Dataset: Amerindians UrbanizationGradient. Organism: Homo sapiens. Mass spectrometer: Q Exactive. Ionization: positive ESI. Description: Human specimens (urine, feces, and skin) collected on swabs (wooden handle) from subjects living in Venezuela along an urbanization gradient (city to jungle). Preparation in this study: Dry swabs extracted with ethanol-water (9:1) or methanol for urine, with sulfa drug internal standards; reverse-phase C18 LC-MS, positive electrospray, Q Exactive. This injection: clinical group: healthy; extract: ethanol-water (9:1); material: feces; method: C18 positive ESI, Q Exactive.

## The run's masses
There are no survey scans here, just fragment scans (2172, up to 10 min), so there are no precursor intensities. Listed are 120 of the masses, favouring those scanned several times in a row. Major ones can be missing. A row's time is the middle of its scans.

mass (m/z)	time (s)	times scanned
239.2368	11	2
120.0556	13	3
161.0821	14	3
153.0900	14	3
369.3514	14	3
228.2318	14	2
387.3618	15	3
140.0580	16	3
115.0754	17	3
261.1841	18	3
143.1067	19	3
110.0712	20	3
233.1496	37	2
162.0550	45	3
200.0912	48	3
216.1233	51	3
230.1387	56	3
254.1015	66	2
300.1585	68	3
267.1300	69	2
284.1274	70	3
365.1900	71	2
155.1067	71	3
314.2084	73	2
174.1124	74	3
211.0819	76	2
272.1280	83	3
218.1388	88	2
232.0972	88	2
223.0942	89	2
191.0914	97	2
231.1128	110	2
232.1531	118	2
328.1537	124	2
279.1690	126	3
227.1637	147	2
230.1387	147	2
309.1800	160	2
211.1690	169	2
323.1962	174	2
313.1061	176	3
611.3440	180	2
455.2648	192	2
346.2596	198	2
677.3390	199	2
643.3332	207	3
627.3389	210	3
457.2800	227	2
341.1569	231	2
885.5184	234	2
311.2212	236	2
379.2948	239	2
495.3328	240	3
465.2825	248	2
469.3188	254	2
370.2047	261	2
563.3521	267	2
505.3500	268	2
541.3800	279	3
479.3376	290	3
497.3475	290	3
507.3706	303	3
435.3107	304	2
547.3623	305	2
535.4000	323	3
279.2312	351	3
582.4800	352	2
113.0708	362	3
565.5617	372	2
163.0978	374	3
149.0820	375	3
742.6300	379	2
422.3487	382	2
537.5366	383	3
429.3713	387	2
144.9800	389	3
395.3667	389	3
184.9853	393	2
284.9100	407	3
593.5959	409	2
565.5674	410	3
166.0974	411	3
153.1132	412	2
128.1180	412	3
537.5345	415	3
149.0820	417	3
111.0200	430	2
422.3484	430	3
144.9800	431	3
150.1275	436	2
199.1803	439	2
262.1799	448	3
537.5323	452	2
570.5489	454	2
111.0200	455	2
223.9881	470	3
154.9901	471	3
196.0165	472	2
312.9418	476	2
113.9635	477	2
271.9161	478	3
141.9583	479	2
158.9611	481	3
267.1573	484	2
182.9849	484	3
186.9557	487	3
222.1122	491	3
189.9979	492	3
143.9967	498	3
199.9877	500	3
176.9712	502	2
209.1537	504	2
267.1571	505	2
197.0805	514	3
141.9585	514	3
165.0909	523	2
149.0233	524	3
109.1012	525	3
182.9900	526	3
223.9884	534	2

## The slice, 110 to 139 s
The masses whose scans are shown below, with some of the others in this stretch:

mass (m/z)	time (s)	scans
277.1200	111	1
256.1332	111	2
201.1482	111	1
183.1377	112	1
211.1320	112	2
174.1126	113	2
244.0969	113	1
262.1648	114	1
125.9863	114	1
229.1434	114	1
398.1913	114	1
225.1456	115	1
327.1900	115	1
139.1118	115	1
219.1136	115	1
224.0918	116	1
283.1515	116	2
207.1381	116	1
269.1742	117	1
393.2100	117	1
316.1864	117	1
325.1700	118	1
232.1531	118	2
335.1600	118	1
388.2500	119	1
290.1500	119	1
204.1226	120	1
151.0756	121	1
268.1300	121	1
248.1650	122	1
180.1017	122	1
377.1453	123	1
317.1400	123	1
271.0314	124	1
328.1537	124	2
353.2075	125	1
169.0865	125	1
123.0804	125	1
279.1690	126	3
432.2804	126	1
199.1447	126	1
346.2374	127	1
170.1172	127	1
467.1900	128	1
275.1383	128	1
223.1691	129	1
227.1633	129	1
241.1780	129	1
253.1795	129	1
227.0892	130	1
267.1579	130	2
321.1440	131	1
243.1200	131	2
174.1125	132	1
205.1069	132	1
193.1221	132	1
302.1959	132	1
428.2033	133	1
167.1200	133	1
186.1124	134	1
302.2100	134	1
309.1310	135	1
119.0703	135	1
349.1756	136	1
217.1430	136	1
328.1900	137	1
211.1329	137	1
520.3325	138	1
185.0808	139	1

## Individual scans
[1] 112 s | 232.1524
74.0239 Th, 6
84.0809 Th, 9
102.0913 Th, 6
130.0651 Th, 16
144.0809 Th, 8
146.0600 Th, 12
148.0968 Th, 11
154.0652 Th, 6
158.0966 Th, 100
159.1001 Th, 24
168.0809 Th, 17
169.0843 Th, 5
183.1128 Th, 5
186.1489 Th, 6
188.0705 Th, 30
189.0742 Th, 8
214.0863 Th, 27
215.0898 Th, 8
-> Small ions: 148.0968 C6H14NO3+, 102.0913 C5H12NO+.

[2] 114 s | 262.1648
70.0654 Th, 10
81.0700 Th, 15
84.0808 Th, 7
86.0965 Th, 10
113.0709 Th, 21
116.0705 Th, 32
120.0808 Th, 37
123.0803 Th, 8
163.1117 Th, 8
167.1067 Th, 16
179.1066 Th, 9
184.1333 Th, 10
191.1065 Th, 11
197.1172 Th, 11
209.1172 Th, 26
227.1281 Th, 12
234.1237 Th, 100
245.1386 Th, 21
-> Best ion formula, uncertain: C12H24NO5+. Estimated probability 0.68.
Peak assignments:
  245.1386: C12H21O5+
  227.1281: C12H19O4+
  209.1172: C12H17O3+
  197.1172: C11H17O3+
  191.1065: C12H15O2+
  184.1333: C10H18NO2+
  179.1066: C11H15O2+
  167.1067: C10H15O2+
  163.1117: C11H15O+
  123.0803: C8H11O+
  120.0808: C8H10N+
  116.0705: C5H10NO2+
  86.0965: C5H12N+
  84.0808: C5H10N+
  81.0700: C6H9+
  70.0654: C4H8N+

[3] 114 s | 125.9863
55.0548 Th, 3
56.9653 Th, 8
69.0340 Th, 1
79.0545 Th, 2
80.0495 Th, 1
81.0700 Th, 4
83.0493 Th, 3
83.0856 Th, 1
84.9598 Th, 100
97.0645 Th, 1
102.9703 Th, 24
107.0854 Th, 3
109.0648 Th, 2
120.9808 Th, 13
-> Reads as calcium adduct ion (CaC3H4NO2+). Estimated probability 0.65.

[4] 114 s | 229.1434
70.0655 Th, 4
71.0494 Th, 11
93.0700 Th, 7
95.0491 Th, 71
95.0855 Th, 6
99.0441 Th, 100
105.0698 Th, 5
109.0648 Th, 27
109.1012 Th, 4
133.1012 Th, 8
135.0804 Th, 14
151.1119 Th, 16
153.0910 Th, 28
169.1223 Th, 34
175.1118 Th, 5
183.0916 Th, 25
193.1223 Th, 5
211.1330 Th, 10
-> C12H21O4+; most likely C12H20O4 as [M+H]+. No structure assigned. Estimated probability 0.95.
Peak assignments:
  211.1330: C12H19O3+
  193.1223: C12H17O2+
  175.1118: C12H15O+
  169.1223: C10H17O2+
  153.0910: C9H13O2+
  151.1119: C10H15O+
  135.0804: C9H11O+
  133.1012: C10H13+
  109.1012: C8H13+
  109.0648: C7H9O+
  105.0698: C8H9+
  99.0441: C5H7O2+
  95.0855: C7H11+
  95.0491: C6H7O+
  93.0700: C7H9+
  71.0494: C4H7O+

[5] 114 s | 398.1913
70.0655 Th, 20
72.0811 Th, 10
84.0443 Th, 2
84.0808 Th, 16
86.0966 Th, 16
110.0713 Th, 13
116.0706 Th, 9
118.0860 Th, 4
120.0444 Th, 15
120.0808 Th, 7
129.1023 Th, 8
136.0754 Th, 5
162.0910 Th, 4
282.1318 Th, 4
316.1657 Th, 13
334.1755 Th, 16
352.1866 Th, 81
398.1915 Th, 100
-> Best ion formula, uncertain: C18H28N3O7+. Estimated probability 0.72.
Peak assignments:
  398.1915: precursor
  352.1866: C17H26N3O5+
  334.1755: C17H24N3O4+
  316.1657: C17H22N3O3+
  162.0910: C10H12NO+
  136.0754: C8H10NO+
  129.1023: C6H13N2O+
  120.0808: C8H10N+
  120.0444: C7H6NO+
  118.0860: C5H12NO2+
  116.0706: C5H10NO2+
  110.0713: C5H8N3+
  86.0966: C5H12N+
  84.0808: C5H10N+
  72.0811: C4H10N+
  70.0655: C4H8N+

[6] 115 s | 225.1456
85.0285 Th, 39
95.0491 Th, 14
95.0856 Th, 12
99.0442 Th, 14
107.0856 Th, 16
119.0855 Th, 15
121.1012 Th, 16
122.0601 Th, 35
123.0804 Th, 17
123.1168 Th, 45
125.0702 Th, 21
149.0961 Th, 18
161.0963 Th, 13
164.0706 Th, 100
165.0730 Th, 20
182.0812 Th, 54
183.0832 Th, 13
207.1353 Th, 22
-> Losses from the precursor: H2O to 207.1353. Small ions: 149.0961 C10H13O+.

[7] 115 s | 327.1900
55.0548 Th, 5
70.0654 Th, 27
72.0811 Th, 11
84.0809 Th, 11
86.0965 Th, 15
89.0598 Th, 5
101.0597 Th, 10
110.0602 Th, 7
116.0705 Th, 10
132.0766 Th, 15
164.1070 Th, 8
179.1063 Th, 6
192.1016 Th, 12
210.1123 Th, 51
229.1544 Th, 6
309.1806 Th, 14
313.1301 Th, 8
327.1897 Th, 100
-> Ion formula C16H27N2O5+; adduct and structure open. Estimated probability 0.97. Class: Carboxylic acids and derivatives.
Peak assignments:
  327.1897: precursor
  309.1806: C16H25N2O4+
  229.1544: C11H21N2O3+
  210.1123: C11H16NO3+
  192.1016: C11H14NO2+
  179.1063: C11H15O2+
  164.1070: C10H14NO+
  116.0705: C5H10NO2+
  110.0602: C6H8NO+
  101.0597: C5H9O2+
  89.0598: C4H9O2+
  86.0965: C5H12N+
  84.0809: C5H10N+
  72.0811: C4H10N+
  70.0654: C4H8N+
  55.0548: C4H7+

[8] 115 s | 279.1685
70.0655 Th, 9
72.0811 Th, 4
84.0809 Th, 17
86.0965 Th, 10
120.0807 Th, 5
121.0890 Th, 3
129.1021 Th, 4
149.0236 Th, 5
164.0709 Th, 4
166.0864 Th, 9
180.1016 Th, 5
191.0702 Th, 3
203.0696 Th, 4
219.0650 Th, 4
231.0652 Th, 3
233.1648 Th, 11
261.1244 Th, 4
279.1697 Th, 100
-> Best ion formula, uncertain: C15H23N2O3+. A better scan would help confirm this. Estimated probability 0.71.
Peak assignments:
  279.1697: precursor
  233.1648: C14H21N2O+
  191.0702: C11H11O3+
  180.1016: C10H14NO2+
  166.0864: C9H12NO2+
  164.0709: C9H10NO2+
  149.0236: C8H5O3+
  129.1021: C6H13N2O+
  121.0890: C8H11N+•
  120.0807: C8H10N+
  86.0965: C5H12N+
  84.0809: C5H10N+
  72.0811: C4H10N+
  70.0655: C4H8N+

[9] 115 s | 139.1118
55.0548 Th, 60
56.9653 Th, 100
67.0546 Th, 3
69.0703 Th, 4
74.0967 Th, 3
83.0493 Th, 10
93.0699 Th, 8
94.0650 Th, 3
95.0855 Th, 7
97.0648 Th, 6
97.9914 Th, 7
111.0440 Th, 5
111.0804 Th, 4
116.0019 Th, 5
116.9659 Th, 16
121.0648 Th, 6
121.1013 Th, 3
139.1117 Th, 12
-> Ion formula C9H15O+; adduct and structure open. Much of the strong signal is not assigned to this ion.

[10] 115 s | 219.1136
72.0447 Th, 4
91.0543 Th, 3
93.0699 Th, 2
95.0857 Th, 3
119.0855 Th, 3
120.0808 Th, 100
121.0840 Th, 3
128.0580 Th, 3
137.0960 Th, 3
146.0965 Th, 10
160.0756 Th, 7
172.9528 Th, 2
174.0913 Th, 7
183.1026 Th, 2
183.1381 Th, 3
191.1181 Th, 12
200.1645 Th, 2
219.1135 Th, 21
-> Ion formula C12H15N2O2+; adduct and structure open. Estimated probability 1.00.
Ranked candidates for C12H14N2O2 [M+H]+:
  46% Cyclo(L-Phe-Ala), CC1NC(=O)C(Cc2ccccc2)NC1=O
  54% none of these
Peak assignments:
  219.1135: precursor
  191.1181: C11H15N2O+
  174.0913: C11H12NO+
  160.0756: C10H10NO+
  146.0965: C10H12N+
  120.0808: C8H10N+

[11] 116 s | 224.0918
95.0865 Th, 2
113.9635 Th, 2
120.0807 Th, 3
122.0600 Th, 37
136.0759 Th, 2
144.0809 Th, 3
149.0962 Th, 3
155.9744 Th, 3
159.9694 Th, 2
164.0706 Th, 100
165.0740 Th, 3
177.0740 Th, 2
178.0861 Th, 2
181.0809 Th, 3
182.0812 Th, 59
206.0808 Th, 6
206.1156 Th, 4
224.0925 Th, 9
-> C11H14NO4+; most likely C11H13NO4 as [M+H]+. No structure assigned. Estimated probability 0.97. Class: Phenylpropanoic acids.
Ranked candidates for C11H13NO4 [M+H]+:
  26% 3-(3-acetamido-4-hydroxyphenyl)propanoic acid, CC(=O)Nc1cc(CCC(=O)O)ccc1O
  74% none of these
Peak assignments:
  224.0925: precursor
  206.0808: C11H12NO3+
  182.0812: C9H12NO3+
  164.0706: C9H10NO2+
  122.0600: C7H8NO+

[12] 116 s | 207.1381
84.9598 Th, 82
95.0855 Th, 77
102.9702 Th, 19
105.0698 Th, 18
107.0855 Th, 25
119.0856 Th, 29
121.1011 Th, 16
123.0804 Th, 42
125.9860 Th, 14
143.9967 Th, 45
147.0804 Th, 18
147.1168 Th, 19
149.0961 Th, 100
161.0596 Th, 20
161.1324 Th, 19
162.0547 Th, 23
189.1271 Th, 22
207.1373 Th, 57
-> Ion formula C13H19O2+; adduct and structure open. Estimated probability 1.00.
Peak assignments:
  207.1373: precursor
  189.1271: C13H17O+
  161.1324: C12H17+
  149.0961: C10H13O+
  147.1168: C11H15+
  147.0804: C10H11O+
  123.0804: C8H11O+
  121.1011: C9H13+
  119.0856: C9H11+
  107.0855: C8H11+
  105.0698: C8H9+
  95.0855: C7H11+

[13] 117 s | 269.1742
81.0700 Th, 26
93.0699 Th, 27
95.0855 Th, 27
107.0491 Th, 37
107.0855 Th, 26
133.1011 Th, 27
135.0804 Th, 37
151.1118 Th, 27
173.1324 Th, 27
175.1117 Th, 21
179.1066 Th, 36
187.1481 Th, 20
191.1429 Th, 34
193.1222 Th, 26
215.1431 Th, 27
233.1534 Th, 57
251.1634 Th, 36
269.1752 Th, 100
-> C15H25O4+; most likely C15H24O4 as [M+H]+. No structure assigned. Estimated probability 0.87.
Ranked candidates for C15H24O4 [M+H]+:
  10% Deoxydihydro-artemisinin, CC1CCC2C(C)C(O)OC3OC4(C)CCC1C32O4
  3% CC1CCC2C(C)COC3OC4(C)CCC1C32OO4
  87% none of these
Peak assignments:
  269.1752: precursor
  251.1634: C15H23O3+
  233.1534: C15H21O2+
  215.1431: C15H19O+
  193.1222: C12H17O2+
  191.1429: C13H19O+
  187.1481: C14H19+
  179.1066: C11H15O2+
  175.1117: C12H15O+
  173.1324: C13H17+
  151.1118: C10H15O+
  135.0804: C9H11O+
  133.1011: C10H13+
  107.0855: C8H11+
  107.0491: C7H7O+
  95.0855: C7H11+
  93.0699: C7H9+
  81.0700: C6H9+

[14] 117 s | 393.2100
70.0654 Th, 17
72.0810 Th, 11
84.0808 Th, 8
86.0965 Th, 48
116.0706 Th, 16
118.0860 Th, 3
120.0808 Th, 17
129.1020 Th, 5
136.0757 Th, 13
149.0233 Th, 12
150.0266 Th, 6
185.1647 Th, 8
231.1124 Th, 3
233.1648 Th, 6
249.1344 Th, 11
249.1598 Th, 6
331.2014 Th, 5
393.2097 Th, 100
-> Small ions: 136.0757 C8H10NO+, 120.0808 C8H10N+, 118.0860 C5H12NO2+, 116.0706 C5H10NO2+, 86.0965 C5H12N+, 84.0808 C5H10N+, 72.0810 C4H10N+, 70.0654 C4H8N+. Possible markers: 136.0757 (tyrosine immonium), 120.0808 (phenylalanine immonium), 86.0965 (leucine or isoleucine immonium).

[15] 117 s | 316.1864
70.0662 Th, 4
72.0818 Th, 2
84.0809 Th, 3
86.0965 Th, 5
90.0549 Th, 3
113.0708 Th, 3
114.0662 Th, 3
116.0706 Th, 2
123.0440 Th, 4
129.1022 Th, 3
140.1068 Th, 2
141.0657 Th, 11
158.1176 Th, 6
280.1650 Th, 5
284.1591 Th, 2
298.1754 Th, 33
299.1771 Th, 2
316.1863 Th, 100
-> Ion formula C14H26N3O5+; adduct and structure open. Estimated probability 0.98.
Peak assignments:
  316.1863: precursor
  298.1754: C14H24N3O4+
  280.1650: C14H22N3O3+
  158.1176: C8H16NO2+
  141.0657: C6H9N2O2+
  140.1068: C8H14NO+
  129.1022: C6H13N2O+
  123.0440: C7H7O2+
  116.0706: C5H10NO2+
  114.0662: C4H8N3O+
  113.0708: C5H9N2O+
  90.0549: C3H8NO2+
  86.0965: C5H12N+
  84.0809: C5H10N+

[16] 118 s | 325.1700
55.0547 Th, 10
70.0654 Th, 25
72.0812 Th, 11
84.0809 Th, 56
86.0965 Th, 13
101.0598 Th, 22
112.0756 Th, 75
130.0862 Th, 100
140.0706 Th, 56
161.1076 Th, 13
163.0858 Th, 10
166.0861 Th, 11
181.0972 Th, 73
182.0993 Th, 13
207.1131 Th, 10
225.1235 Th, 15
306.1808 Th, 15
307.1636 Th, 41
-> Small ions: 161.1076 C10H13N2+, 140.0706 C7H10NO2+, 130.0862 C6H12NO2+, 112.0756 C6H10NO+, 101.0598 C5H9O2+, 86.0965 C5H12N+, 84.0809 C5H10N+, 72.0812 C4H10N+, 70.0654 C4H8N+, 55.0547 C4H7+. Possible markers: 84.0809 (lysine or pipecolate immonium), 70.0654 (proline immonium).

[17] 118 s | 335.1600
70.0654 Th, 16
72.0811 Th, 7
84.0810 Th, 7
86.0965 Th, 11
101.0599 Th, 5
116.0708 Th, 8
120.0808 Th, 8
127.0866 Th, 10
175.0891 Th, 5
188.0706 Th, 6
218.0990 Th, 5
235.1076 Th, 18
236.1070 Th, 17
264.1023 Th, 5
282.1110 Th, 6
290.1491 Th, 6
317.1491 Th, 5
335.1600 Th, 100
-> C17H23N2O5+; most likely C17H22N2O5 as [M+H]+. No structure assigned. Estimated probability 0.74.
Peak assignments:
  335.1600: precursor
  317.1491: C17H21N2O4+
  264.1023: C17H14NO2+
  236.1070: C16H14NO+
  235.1076: C12H15N2O3+
  188.0706: C11H10NO2+
  127.0866: C6H11N2O+
  120.0808: C8H10N+
  116.0708: C5H10NO2+
  101.0599: C5H9O2+
  86.0965: C5H12N+
  84.0810: C5H10N+
  72.0811: C4H10N+
  70.0654: C4H8N+

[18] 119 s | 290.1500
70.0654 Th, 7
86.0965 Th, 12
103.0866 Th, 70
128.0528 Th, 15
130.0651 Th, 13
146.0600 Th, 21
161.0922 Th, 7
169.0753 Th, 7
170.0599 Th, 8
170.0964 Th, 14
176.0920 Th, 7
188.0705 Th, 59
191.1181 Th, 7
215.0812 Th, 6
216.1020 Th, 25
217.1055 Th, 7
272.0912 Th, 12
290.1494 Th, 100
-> C15H20N3O3+; most likely C15H19N3O3 as [M+H]+. No structure assigned. Estimated probability 0.91.
Peak assignments:
  290.1494: precursor
  216.1020: C13H14NO2+
  215.0812: C12H11N2O2+
  191.1181: C11H15N2O+
  188.0705: C11H10NO2+
  170.0964: C12H12N+
  170.0599: C11H8NO+
  169.0753: C11H9N2+
  161.0922: C6H13N2O3+
  146.0600: C9H8NO+
  130.0651: C9H8N+
  103.0866: C4H11N2O+
  86.0965: C5H12N+
  70.0654: C4H8N+

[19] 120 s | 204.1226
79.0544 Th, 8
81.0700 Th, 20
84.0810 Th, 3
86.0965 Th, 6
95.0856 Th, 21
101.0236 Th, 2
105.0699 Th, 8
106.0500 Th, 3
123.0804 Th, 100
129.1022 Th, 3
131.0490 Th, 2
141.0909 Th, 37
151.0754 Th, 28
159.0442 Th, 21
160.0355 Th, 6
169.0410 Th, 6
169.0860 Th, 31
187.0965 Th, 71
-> Ion formula C9H18NO4+; adduct and structure open. Estimated probability 1.00.
Peak assignments:
  187.0965: C9H15O4+
  169.0860: C9H13O3+
  151.0754: C9H11O2+
  141.0909: C8H13O2+
  123.0804: C8H11O+
  105.0699: C8H9+
  95.0856: C7H11+
  81.0700: C6H9+
  79.0544: C6H7+

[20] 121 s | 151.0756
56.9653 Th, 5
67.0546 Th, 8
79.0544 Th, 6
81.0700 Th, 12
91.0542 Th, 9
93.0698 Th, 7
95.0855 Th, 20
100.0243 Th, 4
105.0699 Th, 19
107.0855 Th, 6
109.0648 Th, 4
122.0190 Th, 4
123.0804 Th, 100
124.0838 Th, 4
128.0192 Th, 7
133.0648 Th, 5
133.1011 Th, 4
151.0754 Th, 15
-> Ion formula C9H11O2+; adduct and structure open. Estimated probability 1.00.
Peak assignments:
  151.0754: precursor
  133.0648: C9H9O+
  123.0804: C8H11O+
  109.0648: C7H9O+
  107.0855: C8H11+
  105.0699: C8H9+
  95.0855: C7H11+
  93.0698: C7H9+
  91.0542: C7H7+
  81.0700: C6H9+
  79.0544: C6H7+
  67.0546: C5H7+

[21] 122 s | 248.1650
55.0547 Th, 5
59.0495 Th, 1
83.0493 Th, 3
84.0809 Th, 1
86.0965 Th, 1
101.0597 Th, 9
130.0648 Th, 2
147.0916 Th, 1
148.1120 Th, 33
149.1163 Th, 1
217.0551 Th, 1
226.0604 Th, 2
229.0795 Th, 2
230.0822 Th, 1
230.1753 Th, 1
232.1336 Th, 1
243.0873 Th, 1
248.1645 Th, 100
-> Ion formula C15H22NO2+; adduct and structure open. Estimated probability 1.00.
Peak assignments:
  248.1645: precursor
  232.1336: C14H18NO2+
  148.1120: C10H14N+
  130.0648: C9H8N+
  101.0597: C5H9O2+
  84.0809: C5H10N+
  83.0493: C5H7O+
  55.0547: C4H7+

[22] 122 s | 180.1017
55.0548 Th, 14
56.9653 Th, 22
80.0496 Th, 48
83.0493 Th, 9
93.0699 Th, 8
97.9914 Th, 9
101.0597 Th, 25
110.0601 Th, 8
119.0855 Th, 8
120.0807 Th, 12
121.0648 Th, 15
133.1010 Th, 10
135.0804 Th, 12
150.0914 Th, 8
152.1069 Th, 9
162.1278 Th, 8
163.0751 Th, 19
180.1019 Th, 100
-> Ion formula C10H14NO2+; adduct and structure open. Estimated probability 0.99.
Ranked candidates for C10H14NO2 [M]+:
  23% carboxybutylpyridinium, O=C(O)CCCC[n+]1ccccc1
  77% none of these
Peak assignments:
  180.1019: precursor
  163.0751: C10H11O2+
  152.1069: C9H14NO+
  150.0914: C9H12NO+
  135.0804: C9H11O+
  121.0648: C8H9O+
  120.0807: C8H10N+
  119.0855: C9H11+
  110.0601: C6H8NO+
  101.0597: C5H9O2+
  93.0699: C7H9+
  83.0493: C5H7O+
  80.0496: C5H6N+
  55.0548: C4H7+

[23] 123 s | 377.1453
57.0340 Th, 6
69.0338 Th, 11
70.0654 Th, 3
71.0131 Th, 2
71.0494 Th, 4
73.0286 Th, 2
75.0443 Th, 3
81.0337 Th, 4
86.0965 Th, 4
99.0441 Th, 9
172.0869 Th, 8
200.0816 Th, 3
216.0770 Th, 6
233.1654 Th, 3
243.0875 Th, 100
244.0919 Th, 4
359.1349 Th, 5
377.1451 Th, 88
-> Level 2: Riboflavin | C17H20N4O6 | [M+H]+ | OC(Cn1c2nc(=O)nc(O)c-2nc2cc(C)c(C)cc21)C(O)C(O)CO. Compound class: Pteridines and derivatives.
Peak assignments:
  377.1451: precursor
  359.1349: C17H19N4O5+
  216.0770: C11H10N3O2+
  200.0816: C11H10N3O+
  172.0869: C10H10N3+
  99.0441: C5H7O2+
  81.0337: C5H5O+
  75.0443: C3H7O2+
  73.0286: C3H5O2+
  71.0494: C4H7O+
  71.0131: C3H3O2+
  69.0338: C4H5O+
  57.0340: C3H5O+

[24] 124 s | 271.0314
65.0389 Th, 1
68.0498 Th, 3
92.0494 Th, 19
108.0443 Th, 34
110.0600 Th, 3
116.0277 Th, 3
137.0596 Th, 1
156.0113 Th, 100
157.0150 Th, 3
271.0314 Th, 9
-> [M+H]+ of sulfamethizole (C9H10N4O2S2); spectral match. Cc1nnc(NS(=O)(=O)c2ccc(N)cc2)s1.
Peak assignments:
  271.0314: precursor
  156.0113: C6H6NO2S+ from *S(=O)(=O)c1ccc(N)cc1
  116.0277: C3H6N3S+
  110.0600: C6H8NO+
  108.0443: C6H6NO+
  92.0494: C6H6N+ from *c1ccc(N)cc1

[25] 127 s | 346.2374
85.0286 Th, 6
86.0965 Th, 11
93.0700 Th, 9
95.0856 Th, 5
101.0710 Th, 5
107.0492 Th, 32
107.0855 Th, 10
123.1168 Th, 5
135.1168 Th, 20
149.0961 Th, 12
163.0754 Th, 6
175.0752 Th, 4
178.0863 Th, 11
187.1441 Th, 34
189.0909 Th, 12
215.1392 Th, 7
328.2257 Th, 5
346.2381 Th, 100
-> Best ion formula, uncertain: C21H32NO3+. Estimated probability 0.85.
Peak assignments:
  346.2381: precursor
  328.2257: C21H30NO2+
  189.0909: C12H13O2+
  178.0863: C10H12NO2+
  175.0752: C11H11O2+
  163.0754: C10H11O2+
  149.0961: C10H13O+
  135.1168: C10H15+
  123.1168: C9H15+
  107.0855: C8H11+
  107.0492: C7H7O+
  95.0856: C7H11+
  93.0700: C7H9+
  86.0965: C5H12N+
  85.0286: C4H5O2+

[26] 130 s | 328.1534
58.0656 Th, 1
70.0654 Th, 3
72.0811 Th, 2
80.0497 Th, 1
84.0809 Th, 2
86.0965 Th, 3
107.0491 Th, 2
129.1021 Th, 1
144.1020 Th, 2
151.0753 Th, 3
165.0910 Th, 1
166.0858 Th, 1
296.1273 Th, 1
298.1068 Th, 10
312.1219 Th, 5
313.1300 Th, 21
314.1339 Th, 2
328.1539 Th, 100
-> Ion formula C19H22NO4+; adduct and structure open. Estimated probability 1.00.
Peak assignments:
  328.1539: precursor
  313.1300: C18H19NO4+•
  312.1219: C18H18NO4+
  298.1068: C17H16NO4+
  296.1273: C18H18NO3+
  166.0858: C9H12NO2+
  165.0910: C10H13O2+
  151.0753: C9H11O2+
  144.1020: C7H14NO2+
  107.0491: C7H7O+
  86.0965: C5H12N+
  84.0809: C5H10N+
  80.0497: C5H6N+
  72.0811: C4H10N+
  70.0654: C4H8N+
  58.0656: C3H8N+

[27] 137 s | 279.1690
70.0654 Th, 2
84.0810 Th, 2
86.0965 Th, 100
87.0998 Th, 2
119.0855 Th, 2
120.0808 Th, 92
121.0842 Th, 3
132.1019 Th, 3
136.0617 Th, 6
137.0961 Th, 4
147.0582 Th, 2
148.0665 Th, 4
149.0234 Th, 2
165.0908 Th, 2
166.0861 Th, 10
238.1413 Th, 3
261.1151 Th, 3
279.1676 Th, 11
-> Tentative: H-Leu-Phe-OH (C15H22N2O3, [M+H]+), CC(C)CC(N)C(=O)NC(Cc1ccccc1)C(=O)O, or a close isomer. The isomer H-Phe-Leu-OH (CC(C)CC(NC(=O)C(N)Cc1ccccc1)C(=O)O) fits about as well. (Organic acids and derivatives / Carboxylic acids and derivatives).
Peak assignments:
  279.1676: precursor
  166.0861: C9H12NO2+
  149.0234: C8H5O3+
  132.1019: C6H14NO2+
  120.0808: C8H10N+
  86.0965: C5H12N+
  84.0810: C5H10N+
  70.0654: C4H8N+

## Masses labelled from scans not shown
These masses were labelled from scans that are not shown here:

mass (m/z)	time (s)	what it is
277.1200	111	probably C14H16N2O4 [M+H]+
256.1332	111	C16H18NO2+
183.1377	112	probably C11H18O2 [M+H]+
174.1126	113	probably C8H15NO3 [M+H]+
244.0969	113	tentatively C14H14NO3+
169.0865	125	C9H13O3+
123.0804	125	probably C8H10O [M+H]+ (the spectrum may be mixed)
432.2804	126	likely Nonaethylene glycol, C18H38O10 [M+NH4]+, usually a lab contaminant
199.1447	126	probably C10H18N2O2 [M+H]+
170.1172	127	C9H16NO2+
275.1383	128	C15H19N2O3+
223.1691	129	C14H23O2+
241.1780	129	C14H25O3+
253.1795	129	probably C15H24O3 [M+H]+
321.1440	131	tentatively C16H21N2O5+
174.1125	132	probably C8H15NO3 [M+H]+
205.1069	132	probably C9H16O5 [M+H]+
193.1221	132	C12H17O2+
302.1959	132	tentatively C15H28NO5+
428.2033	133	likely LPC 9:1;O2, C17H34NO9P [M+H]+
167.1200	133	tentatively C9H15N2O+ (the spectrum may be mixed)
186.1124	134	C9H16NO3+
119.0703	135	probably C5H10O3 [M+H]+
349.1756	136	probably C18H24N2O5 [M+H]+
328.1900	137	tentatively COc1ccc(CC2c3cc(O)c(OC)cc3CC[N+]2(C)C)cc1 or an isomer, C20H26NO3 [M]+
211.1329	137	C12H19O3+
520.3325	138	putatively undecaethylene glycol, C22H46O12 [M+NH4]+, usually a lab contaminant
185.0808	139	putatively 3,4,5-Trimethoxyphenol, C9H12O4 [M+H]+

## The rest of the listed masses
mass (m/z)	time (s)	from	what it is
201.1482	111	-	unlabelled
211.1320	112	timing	probably [M+H-H2O]+ of the molecule that gives 229.1434 (C12H20O4)
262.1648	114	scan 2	tentatively C12H24NO5+
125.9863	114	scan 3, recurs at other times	probably a calcium adduct ion (perhaps background, or a peak's tail)
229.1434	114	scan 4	probably C12H20O4 [M+H]+
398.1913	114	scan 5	tentatively C18H28N3O7+
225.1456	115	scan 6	unlabelled
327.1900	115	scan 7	C16H27N2O5+
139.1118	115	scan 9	probably C9H15O+ (the spectrum may be mixed)
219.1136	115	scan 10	C12H15N2O2+
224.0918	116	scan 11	probably C11H13NO4 [M+H]+
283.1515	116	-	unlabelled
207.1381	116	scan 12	C13H19O2+
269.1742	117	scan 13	probably C15H24O4 [M+H]+
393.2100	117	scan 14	unlabelled
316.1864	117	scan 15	C14H26N3O5+
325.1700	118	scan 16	unlabelled
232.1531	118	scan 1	unlabelled
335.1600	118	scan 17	probably C17H22N2O5 [M+H]+
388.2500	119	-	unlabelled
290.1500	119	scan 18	probably C15H19N3O3 [M+H]+
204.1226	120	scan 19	C9H18NO4+
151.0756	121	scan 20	C9H11O2+
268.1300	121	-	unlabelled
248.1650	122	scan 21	C15H22NO2+
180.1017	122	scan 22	C10H14NO2+
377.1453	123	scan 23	putatively Riboflavin, C17H20N4O6 [M+H]+
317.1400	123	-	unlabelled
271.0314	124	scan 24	putatively sulfamethizole, C9H10N4O2S2 [M+H]+, often an added standard
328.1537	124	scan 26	C19H22NO4+
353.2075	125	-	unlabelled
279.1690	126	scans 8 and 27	tentatively H-Leu-Phe-OH or an isomer, C15H22N2O3 [M+H]+
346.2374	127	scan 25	tentatively C21H32NO3+
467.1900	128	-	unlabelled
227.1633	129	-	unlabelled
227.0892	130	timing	probably [M+Na]+ of the molecule that gives 205.1069 (C9H16O5)
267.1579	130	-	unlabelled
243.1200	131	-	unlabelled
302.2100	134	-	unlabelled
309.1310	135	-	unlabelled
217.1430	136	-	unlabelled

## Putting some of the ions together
- At 114 s, 2 masses probably come from one molecule, C12H20O4: 229.1434 [M+H]+ and 211.1320 [M+H-H2O]+.
- At 132 s, 2 masses probably come from one molecule, C9H16O5: 205.1069 [M+H]+ and 227.0892 [M+Na]+.